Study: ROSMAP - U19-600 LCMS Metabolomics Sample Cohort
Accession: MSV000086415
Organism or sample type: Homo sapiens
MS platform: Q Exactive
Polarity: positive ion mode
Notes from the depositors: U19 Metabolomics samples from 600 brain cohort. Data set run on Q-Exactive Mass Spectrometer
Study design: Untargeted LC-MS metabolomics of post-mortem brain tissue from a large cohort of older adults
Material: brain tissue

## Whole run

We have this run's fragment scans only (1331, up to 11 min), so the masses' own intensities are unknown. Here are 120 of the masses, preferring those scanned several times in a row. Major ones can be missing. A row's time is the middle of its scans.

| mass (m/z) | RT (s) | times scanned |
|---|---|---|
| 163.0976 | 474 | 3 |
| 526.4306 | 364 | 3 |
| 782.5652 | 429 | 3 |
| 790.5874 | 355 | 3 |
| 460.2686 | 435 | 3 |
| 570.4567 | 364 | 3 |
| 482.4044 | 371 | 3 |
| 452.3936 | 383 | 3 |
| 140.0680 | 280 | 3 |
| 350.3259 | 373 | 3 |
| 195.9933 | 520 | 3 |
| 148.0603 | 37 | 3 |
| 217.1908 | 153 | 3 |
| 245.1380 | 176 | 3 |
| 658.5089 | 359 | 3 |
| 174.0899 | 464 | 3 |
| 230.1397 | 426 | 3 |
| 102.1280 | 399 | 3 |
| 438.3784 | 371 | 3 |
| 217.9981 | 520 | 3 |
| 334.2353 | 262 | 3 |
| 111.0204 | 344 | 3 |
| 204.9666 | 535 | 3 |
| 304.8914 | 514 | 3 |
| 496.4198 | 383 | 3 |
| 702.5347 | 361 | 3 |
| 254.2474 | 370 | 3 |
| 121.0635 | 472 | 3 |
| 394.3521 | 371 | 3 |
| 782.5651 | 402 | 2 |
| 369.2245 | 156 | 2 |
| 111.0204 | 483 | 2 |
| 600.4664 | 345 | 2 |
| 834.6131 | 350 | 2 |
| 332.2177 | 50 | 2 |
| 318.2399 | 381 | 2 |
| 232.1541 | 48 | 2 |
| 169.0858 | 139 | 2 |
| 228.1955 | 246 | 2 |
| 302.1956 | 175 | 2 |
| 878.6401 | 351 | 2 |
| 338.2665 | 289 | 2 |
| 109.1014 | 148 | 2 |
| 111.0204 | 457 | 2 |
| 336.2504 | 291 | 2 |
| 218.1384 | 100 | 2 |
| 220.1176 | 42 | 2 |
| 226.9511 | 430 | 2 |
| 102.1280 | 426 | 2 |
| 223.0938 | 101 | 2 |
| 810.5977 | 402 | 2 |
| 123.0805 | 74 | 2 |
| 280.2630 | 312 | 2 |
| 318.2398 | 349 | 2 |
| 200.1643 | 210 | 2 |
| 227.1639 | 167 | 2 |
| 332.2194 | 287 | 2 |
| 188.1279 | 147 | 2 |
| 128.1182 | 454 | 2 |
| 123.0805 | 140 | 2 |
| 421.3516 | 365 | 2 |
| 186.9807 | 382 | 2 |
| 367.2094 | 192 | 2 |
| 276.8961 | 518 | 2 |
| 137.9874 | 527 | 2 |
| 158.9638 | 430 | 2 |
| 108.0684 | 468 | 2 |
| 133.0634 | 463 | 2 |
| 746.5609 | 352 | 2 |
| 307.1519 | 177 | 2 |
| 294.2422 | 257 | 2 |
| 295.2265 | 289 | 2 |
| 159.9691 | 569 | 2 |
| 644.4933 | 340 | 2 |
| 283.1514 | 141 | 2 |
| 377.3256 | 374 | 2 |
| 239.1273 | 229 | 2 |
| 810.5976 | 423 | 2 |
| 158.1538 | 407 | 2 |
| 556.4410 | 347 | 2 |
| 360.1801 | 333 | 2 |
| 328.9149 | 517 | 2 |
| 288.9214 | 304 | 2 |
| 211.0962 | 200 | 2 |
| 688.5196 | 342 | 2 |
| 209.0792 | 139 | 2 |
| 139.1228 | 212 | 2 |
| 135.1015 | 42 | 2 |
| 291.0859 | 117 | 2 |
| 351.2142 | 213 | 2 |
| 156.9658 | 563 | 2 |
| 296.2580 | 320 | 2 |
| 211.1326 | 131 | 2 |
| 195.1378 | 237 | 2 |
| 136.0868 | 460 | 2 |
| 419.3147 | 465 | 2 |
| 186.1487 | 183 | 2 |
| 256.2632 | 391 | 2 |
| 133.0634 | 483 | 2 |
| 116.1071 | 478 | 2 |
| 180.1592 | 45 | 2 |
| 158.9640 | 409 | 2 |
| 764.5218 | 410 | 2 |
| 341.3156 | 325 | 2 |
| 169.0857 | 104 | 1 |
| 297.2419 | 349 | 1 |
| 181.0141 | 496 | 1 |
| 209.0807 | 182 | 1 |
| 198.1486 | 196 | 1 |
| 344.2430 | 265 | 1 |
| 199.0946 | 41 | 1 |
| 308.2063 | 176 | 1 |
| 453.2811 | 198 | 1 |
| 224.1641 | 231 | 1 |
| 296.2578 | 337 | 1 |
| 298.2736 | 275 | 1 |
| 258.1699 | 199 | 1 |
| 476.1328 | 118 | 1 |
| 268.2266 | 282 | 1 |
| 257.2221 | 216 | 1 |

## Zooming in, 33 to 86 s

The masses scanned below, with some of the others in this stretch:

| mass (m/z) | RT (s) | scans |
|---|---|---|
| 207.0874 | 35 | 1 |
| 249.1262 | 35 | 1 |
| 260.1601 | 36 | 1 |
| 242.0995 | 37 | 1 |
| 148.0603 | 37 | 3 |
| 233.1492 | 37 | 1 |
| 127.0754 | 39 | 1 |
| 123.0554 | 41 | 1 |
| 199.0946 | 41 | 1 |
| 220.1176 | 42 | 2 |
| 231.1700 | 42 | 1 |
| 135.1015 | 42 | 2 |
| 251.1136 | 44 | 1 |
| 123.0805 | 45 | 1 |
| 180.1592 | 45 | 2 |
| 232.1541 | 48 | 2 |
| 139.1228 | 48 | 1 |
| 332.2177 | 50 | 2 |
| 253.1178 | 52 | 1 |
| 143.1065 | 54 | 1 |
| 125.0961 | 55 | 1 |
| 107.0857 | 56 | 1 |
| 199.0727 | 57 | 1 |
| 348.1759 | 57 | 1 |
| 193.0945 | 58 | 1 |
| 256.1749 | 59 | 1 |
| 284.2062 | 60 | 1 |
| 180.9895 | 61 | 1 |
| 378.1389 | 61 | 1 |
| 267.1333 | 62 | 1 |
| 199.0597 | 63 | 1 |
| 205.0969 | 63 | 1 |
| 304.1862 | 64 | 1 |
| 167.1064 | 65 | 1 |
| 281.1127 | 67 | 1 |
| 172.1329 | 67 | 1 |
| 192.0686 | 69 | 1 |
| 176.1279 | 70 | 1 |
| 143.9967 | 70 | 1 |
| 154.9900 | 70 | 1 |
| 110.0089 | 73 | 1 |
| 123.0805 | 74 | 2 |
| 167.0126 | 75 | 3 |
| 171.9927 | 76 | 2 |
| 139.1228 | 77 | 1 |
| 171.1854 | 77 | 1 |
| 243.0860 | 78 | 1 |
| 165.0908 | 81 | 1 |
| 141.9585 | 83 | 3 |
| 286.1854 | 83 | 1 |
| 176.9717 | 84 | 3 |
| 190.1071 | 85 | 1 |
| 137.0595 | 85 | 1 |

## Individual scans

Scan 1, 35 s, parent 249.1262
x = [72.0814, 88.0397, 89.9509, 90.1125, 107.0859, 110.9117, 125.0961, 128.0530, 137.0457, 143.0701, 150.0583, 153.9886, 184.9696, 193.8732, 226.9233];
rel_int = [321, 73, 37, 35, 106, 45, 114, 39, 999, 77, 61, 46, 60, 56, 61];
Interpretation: Ion formula C10H21N2O3S+; adduct and structure open. A better scan would help confirm this. Much of the strong signal is not assigned to this ion.

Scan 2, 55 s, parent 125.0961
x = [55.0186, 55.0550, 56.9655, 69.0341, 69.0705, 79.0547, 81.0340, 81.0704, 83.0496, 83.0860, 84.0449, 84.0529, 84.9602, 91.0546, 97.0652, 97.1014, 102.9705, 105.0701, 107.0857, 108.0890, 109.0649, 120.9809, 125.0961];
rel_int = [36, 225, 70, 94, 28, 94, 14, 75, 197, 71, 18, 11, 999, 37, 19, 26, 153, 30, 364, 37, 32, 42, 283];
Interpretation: C8H13O+; most likely C8H12O as [M+H]+. No structure assigned. Much of the strong signal is not assigned to this ion.

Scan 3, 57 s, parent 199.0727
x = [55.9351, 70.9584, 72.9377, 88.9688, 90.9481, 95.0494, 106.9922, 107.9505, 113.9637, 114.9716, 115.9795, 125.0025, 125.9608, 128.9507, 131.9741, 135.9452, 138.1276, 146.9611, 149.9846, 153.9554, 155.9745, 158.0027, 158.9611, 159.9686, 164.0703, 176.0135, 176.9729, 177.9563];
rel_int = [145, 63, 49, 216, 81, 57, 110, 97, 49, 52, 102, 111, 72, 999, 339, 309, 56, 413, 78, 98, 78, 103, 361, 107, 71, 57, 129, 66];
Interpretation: Reads as calcium adduct ion (CaC5H16N2O2Na+).

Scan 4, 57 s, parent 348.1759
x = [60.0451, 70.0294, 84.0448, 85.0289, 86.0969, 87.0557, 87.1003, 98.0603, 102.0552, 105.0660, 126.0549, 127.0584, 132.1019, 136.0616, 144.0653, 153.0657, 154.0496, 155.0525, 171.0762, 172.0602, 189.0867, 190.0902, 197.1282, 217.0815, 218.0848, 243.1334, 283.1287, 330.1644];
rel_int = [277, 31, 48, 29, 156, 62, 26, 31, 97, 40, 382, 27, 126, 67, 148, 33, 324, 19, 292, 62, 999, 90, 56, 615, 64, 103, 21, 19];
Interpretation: C14H26N3O7+; most likely C14H25N3O7 as [M+H]+. No structure assigned. Likely class: Carboxylic acids and derivatives.
Peaks: 60.0451: C2H6NO+ | 84.0448: C4H6NO+ | 86.0969: C5H12N+ | 87.0557: C3H7N2O+ | 102.0552: C4H8NO2+ | 105.0660: C3H9N2O2+ | 126.0549: C6H8NO2+ | 132.1019: C6H14NO2+ | 144.0653: C6H10NO3+ | 154.0496: C7H8NO3+ loss of C7H18N2O4 | 171.0762: C7H11N2O3+ loss of C7H15NO4 | 172.0602: C7H10NO4+ loss of C7H16N2O3 | 189.0867: C7H13N2O4+ loss of C7H13NO3 | 197.1282: C10H17N2O2+ loss of C4H9NO5 | 217.0815: C8H13N2O5+ loss of C6H13NO2 | 243.1334: C11H19N2O4+ loss of C3H7NO3
Chance of each structure for C14H25N3O7 [M+H]+: 0.24 Ser-Glu-Leu, CC(C)CC(NC(=O)C(CCC(=O)O)NC(=O)C(N)CO)C(=O)O | 0.07 Ser-Glu-Ile, CCC(C)C(NC(=O)C(CCC(=O)O)NC(=O)C(N)CO)C(=O)O | 0.69 something else

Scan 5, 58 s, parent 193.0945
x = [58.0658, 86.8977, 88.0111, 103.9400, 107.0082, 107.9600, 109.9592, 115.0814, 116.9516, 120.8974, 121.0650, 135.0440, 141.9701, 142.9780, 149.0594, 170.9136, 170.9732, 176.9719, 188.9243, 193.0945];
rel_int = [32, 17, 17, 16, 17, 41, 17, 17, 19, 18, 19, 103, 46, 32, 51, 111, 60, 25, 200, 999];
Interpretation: Ion formula C8H14N2NaO2+; adduct and structure open. Another ion of the same compound would help confirm this.

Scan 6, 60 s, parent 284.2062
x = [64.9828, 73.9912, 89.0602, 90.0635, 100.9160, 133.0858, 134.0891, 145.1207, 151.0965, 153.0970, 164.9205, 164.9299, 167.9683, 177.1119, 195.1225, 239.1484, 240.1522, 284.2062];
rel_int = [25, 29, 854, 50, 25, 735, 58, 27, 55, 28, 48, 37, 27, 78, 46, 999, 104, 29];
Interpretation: [M+NH4]+ of C12H26O6; best candidate, uncertain: 3,6,9,12,15-Pentaoxaheptadecan-1-ol, CCOCCOCCOCCOCCOCCO. Likely class: Organooxygen compounds.
Peaks: 89.0602: C4H9O2+ | 133.0858: C6H13O3+ | 151.0965: C6H15O4+ loss of C6H15NO2 | 195.1225: C8H19O5+ loss of C4H11NO | 239.1484: C10H23O6+ loss of C2H7N | 284.2062: C12H30NO6+ precursor
Chance of each structure for C12H26O6 [M+NH4]+: 0.55 3,6,9,12,15-Pentaoxaheptadecan-1-ol, CCOCCOCCOCCOCCOCCO | 0.45 something else

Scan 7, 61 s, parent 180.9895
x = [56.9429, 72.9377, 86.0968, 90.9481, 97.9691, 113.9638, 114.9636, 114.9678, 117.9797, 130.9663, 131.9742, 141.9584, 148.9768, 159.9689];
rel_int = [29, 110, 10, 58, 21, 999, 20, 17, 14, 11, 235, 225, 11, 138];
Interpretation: Likely inorganic or metal-containing ion.

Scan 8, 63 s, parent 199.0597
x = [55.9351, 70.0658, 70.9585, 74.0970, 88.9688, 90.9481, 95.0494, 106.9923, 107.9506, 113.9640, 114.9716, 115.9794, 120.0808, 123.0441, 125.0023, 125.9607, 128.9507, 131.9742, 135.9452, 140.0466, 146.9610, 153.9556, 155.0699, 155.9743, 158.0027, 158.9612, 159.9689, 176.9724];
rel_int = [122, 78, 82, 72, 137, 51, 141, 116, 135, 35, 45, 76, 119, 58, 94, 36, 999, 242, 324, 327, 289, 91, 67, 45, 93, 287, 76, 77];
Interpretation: Small ions: 123.0441 C7H7O2+, 120.0808 C8H10N+, 95.0494 C6H7O+.

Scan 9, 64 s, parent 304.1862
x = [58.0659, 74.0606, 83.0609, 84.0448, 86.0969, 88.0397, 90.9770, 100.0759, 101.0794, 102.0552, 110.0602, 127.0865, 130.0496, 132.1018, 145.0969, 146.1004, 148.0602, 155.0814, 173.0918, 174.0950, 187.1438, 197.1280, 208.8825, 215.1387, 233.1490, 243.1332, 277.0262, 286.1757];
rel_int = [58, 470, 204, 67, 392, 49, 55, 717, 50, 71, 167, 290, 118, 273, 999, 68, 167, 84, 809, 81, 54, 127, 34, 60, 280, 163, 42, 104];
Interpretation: [M+H]+ of C13H25N3O5; a weak lead is Ala-Thr-Leu, CC(C)CC(NC(=O)C(NC(=O)C(C)N)C(C)O)C(=O)O or something close to it. Likely class: Polypeptides.
Peaks: 58.0659: C3H8N+ | 74.0606: C3H8NO+ | 83.0609: C4H7N2+ | 84.0448: C4H6NO+ | 86.0969: C5H12N+ | 88.0397: C3H6NO2+ | 100.0759: C5H10NO+ | 102.0552: C4H8NO2+ | 110.0602: C6H8NO+ loss of C7H18N2O4 | 127.0865: C6H11N2O+ loss of C7H15NO4 | 130.0496: C5H8NO3+ loss of C8H18N2O2 | 132.1018: C6H14NO2+ loss of C7H12N2O3 | 145.0969: C6H13N2O2+ loss of C7H13NO3 | 148.0602: C5H10NO4+ loss of C8H16N2O | 155.0814: C7H11N2O2+ loss of C6H15NO3 | 173.0918: C7H13N2O3+ loss of C6H13NO2 | 187.1438: C9H19N2O2+ loss of C4H7NO3 | 197.1280: C10H17N2O2+ loss of C3H9NO3 | 215.1387: C10H19N2O3+ loss of C3H7NO2 | 233.1490: C10H21N2O4+ loss of C3H5NO | 243.1332: C11H19N2O4+ loss of C2H7NO | 286.1757: C13H24N3O4+ loss of H2O
Chance of each structure for C13H25N3O5 [M+H]+: 0.27 Ala-Thr-Leu, CC(C)CC(NC(=O)C(NC(=O)C(C)N)C(C)O)C(=O)O | 0.07 Ala-Thr-Ile, CCC(C)C(NC(=O)C(NC(=O)C(C)N)C(C)O)C(=O)O | 0.66 something else

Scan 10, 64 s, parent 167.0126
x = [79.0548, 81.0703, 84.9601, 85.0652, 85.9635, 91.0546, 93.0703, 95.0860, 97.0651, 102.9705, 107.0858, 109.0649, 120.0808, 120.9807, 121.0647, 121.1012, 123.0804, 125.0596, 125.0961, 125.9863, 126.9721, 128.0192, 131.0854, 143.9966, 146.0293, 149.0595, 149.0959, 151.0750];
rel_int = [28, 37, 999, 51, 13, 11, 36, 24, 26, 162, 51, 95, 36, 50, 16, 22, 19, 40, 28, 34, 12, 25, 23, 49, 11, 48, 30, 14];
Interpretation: Reads as calcium adduct ion (CaC5H7N2O2+).

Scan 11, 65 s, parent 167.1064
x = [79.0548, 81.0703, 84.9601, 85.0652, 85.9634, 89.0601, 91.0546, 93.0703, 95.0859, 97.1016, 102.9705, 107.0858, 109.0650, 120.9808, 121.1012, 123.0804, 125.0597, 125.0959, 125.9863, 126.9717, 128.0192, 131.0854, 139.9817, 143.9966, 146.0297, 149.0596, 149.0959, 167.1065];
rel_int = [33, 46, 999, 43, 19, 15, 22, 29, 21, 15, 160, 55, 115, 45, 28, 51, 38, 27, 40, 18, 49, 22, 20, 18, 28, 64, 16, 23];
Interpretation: C10H15O2+; most likely C10H14O2 as [M+H]+. No structure assigned. Much of the strong signal is not assigned to this ion.

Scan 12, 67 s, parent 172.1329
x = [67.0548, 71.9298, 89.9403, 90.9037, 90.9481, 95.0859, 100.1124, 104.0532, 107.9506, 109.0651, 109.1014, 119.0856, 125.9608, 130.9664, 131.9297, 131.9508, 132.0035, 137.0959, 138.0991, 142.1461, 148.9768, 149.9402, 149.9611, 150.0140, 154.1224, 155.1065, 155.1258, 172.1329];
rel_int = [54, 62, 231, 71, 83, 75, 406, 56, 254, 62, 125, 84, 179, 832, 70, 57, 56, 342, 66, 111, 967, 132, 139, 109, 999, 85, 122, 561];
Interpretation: [M+H]+ of C9H17NO2; probably gabapentin, NCC1(CC(=O)O)CCCCC1 or a near isomer. Much of the strong signal is not assigned to this ion.

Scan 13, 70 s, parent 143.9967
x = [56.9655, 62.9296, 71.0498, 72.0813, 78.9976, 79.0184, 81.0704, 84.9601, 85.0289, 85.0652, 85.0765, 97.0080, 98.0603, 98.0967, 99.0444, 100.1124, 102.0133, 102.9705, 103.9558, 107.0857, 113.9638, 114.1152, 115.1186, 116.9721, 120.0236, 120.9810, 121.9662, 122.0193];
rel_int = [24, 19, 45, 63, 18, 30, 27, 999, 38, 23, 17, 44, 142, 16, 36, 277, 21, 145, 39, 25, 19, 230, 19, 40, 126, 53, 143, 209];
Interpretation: Likely inorganic or metal-containing ion. A better scan would help confirm this.

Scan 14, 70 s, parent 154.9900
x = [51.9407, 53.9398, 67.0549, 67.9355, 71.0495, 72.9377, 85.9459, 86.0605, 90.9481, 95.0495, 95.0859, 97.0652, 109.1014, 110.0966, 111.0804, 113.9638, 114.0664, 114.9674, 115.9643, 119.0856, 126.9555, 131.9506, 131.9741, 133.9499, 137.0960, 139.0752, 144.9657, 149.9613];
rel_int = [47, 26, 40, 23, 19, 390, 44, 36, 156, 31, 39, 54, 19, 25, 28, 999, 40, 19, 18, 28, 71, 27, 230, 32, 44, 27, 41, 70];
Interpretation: Likely inorganic or metal-containing ion.

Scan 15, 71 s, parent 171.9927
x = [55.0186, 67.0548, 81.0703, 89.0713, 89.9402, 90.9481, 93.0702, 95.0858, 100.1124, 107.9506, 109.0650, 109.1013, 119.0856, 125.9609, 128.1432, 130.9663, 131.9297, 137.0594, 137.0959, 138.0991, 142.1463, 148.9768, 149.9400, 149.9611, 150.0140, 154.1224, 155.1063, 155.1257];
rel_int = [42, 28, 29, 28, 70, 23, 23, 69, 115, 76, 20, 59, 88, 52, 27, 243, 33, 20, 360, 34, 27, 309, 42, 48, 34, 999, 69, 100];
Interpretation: Likely inorganic or metal-containing ion. A better scan would help confirm this.

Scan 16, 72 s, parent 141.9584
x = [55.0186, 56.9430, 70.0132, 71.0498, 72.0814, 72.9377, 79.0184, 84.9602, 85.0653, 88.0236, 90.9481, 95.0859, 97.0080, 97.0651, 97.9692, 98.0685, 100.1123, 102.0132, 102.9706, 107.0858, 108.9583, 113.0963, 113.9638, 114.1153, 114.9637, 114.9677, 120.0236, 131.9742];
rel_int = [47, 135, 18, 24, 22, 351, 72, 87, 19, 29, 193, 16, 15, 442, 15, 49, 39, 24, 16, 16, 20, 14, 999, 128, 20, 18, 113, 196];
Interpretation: Reads as iron adduct ion (FeC3H4NO2+).

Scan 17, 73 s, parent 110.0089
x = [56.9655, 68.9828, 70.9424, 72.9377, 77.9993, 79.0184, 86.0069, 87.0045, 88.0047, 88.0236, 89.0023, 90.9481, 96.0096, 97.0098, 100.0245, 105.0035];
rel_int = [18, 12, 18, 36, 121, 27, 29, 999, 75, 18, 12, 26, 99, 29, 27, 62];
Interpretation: Reads as magnesium adduct ion (MgC3H4NO2+).

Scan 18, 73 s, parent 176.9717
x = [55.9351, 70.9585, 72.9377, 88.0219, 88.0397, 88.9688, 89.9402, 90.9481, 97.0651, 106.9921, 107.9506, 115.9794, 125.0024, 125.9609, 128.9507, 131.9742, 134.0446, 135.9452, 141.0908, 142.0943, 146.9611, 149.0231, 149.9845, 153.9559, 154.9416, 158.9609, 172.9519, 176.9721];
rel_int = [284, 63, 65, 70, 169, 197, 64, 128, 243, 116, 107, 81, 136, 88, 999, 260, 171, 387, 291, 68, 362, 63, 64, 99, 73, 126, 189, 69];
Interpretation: Reads as iron adduct ion (FeC3H7NO4+).

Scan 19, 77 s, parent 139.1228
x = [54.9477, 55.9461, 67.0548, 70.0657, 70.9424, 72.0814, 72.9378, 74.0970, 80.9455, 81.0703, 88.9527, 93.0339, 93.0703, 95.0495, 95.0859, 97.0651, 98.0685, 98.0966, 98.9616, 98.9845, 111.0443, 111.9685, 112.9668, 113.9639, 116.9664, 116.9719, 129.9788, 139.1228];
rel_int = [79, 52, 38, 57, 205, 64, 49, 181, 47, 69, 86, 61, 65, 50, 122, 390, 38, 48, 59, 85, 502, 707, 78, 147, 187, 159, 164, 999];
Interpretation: Tentative composition C8H15N2+. Another ion of the same compound would help confirm this. Much of the strong signal is not assigned to this ion.

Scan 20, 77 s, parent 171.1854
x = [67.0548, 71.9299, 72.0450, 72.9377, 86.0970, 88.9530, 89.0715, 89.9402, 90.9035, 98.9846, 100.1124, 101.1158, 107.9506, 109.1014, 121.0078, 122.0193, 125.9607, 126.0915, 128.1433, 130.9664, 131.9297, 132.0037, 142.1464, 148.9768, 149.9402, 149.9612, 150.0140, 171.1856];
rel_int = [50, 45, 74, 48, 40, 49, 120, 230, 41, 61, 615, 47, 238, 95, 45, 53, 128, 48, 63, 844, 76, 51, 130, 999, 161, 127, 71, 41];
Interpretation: Tentative composition C10H23N2+. A better scan would help confirm this. Much of the strong signal is not assigned to this ion.

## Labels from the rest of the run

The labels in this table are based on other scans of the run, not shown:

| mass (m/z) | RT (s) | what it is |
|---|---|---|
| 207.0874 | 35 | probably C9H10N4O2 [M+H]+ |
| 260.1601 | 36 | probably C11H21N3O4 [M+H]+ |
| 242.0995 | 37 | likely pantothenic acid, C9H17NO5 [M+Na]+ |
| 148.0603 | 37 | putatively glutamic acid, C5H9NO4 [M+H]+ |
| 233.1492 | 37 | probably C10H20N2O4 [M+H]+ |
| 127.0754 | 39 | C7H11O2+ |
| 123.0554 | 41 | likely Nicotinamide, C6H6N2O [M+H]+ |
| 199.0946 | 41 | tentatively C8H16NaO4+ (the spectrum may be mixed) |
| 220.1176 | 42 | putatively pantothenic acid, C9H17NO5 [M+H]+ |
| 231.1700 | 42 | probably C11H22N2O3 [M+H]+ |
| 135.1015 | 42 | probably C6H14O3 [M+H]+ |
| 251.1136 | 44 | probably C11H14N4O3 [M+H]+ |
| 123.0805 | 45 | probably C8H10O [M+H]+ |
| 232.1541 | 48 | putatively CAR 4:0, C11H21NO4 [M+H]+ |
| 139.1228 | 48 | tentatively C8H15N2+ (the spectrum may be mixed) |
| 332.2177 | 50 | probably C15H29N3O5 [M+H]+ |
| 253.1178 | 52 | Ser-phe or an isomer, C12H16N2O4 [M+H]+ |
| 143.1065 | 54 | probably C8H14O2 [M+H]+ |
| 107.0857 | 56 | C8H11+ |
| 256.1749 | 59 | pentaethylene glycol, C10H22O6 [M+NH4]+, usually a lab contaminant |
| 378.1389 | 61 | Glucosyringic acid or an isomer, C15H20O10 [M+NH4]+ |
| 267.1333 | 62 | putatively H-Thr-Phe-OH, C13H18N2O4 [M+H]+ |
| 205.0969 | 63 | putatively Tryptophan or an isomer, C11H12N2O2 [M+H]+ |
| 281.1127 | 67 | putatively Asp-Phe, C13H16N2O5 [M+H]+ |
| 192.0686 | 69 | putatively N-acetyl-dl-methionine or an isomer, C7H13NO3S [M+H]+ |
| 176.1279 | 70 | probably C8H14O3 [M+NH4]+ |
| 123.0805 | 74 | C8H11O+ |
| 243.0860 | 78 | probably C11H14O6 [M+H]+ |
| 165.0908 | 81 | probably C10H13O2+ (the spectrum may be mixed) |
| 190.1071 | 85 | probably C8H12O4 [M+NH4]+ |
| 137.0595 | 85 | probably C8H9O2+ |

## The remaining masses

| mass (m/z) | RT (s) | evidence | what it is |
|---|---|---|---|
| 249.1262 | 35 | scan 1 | probably C10H21N2O3S+ (the spectrum may be mixed) |
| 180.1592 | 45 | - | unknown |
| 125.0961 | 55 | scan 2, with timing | probably [M+H-H2O]+ of the molecule that gives 143.1065 (C8H14O2) |
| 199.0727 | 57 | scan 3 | probably a calcium adduct ion |
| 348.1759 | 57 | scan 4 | probably C14H25N3O7 [M+H]+ |
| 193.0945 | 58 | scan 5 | probably C8H14N2NaO2+ |
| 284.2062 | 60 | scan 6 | tentatively 3,6,9,12,15-Pentaoxaheptadecan-1-ol, C12H26O6 [M+NH4]+, usually a lab contaminant |
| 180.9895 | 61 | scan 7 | probably an inorganic or metal-containing ion |
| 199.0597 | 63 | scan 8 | unknown |
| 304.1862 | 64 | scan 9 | tentatively Ala-Thr-Leu or an isomer, C13H25N3O5 [M+H]+ |
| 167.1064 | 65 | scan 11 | probably C10H14O2 [M+H]+ (the spectrum may be mixed) |
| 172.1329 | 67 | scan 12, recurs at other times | likely gabapentin or an isomer, C9H17NO2 [M+H]+ (the spectrum may be mixed) (perhaps background, or a peak's tail) |
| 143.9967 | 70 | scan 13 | probably an inorganic or metal-containing ion |
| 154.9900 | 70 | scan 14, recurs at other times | probably an inorganic or metal-containing ion (perhaps background, or a peak's tail) |
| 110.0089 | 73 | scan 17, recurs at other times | probably a magnesium adduct ion (perhaps background, or a peak's tail) |
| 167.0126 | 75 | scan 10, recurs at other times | probably a calcium adduct ion (perhaps background, or a peak's tail) |
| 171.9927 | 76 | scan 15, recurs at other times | probably an inorganic or metal-containing ion (perhaps background, or a peak's tail) |
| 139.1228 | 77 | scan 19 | tentatively C8H15N2+ (the spectrum may be mixed) |
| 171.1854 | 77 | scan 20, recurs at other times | tentatively C10H23N2+ (the spectrum may be mixed) (perhaps background, or a peak's tail) |
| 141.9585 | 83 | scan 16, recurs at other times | probably an iron adduct ion (perhaps background, or a peak's tail) |
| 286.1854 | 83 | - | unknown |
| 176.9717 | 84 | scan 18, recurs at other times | probably an iron adduct ion (perhaps background, or a peak's tail) |

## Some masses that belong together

- At 54 s, 2 masses probably come from one molecule, C8H14O2: 143.1065 [M+H]+ and 125.0961 [M+H-H2O]+.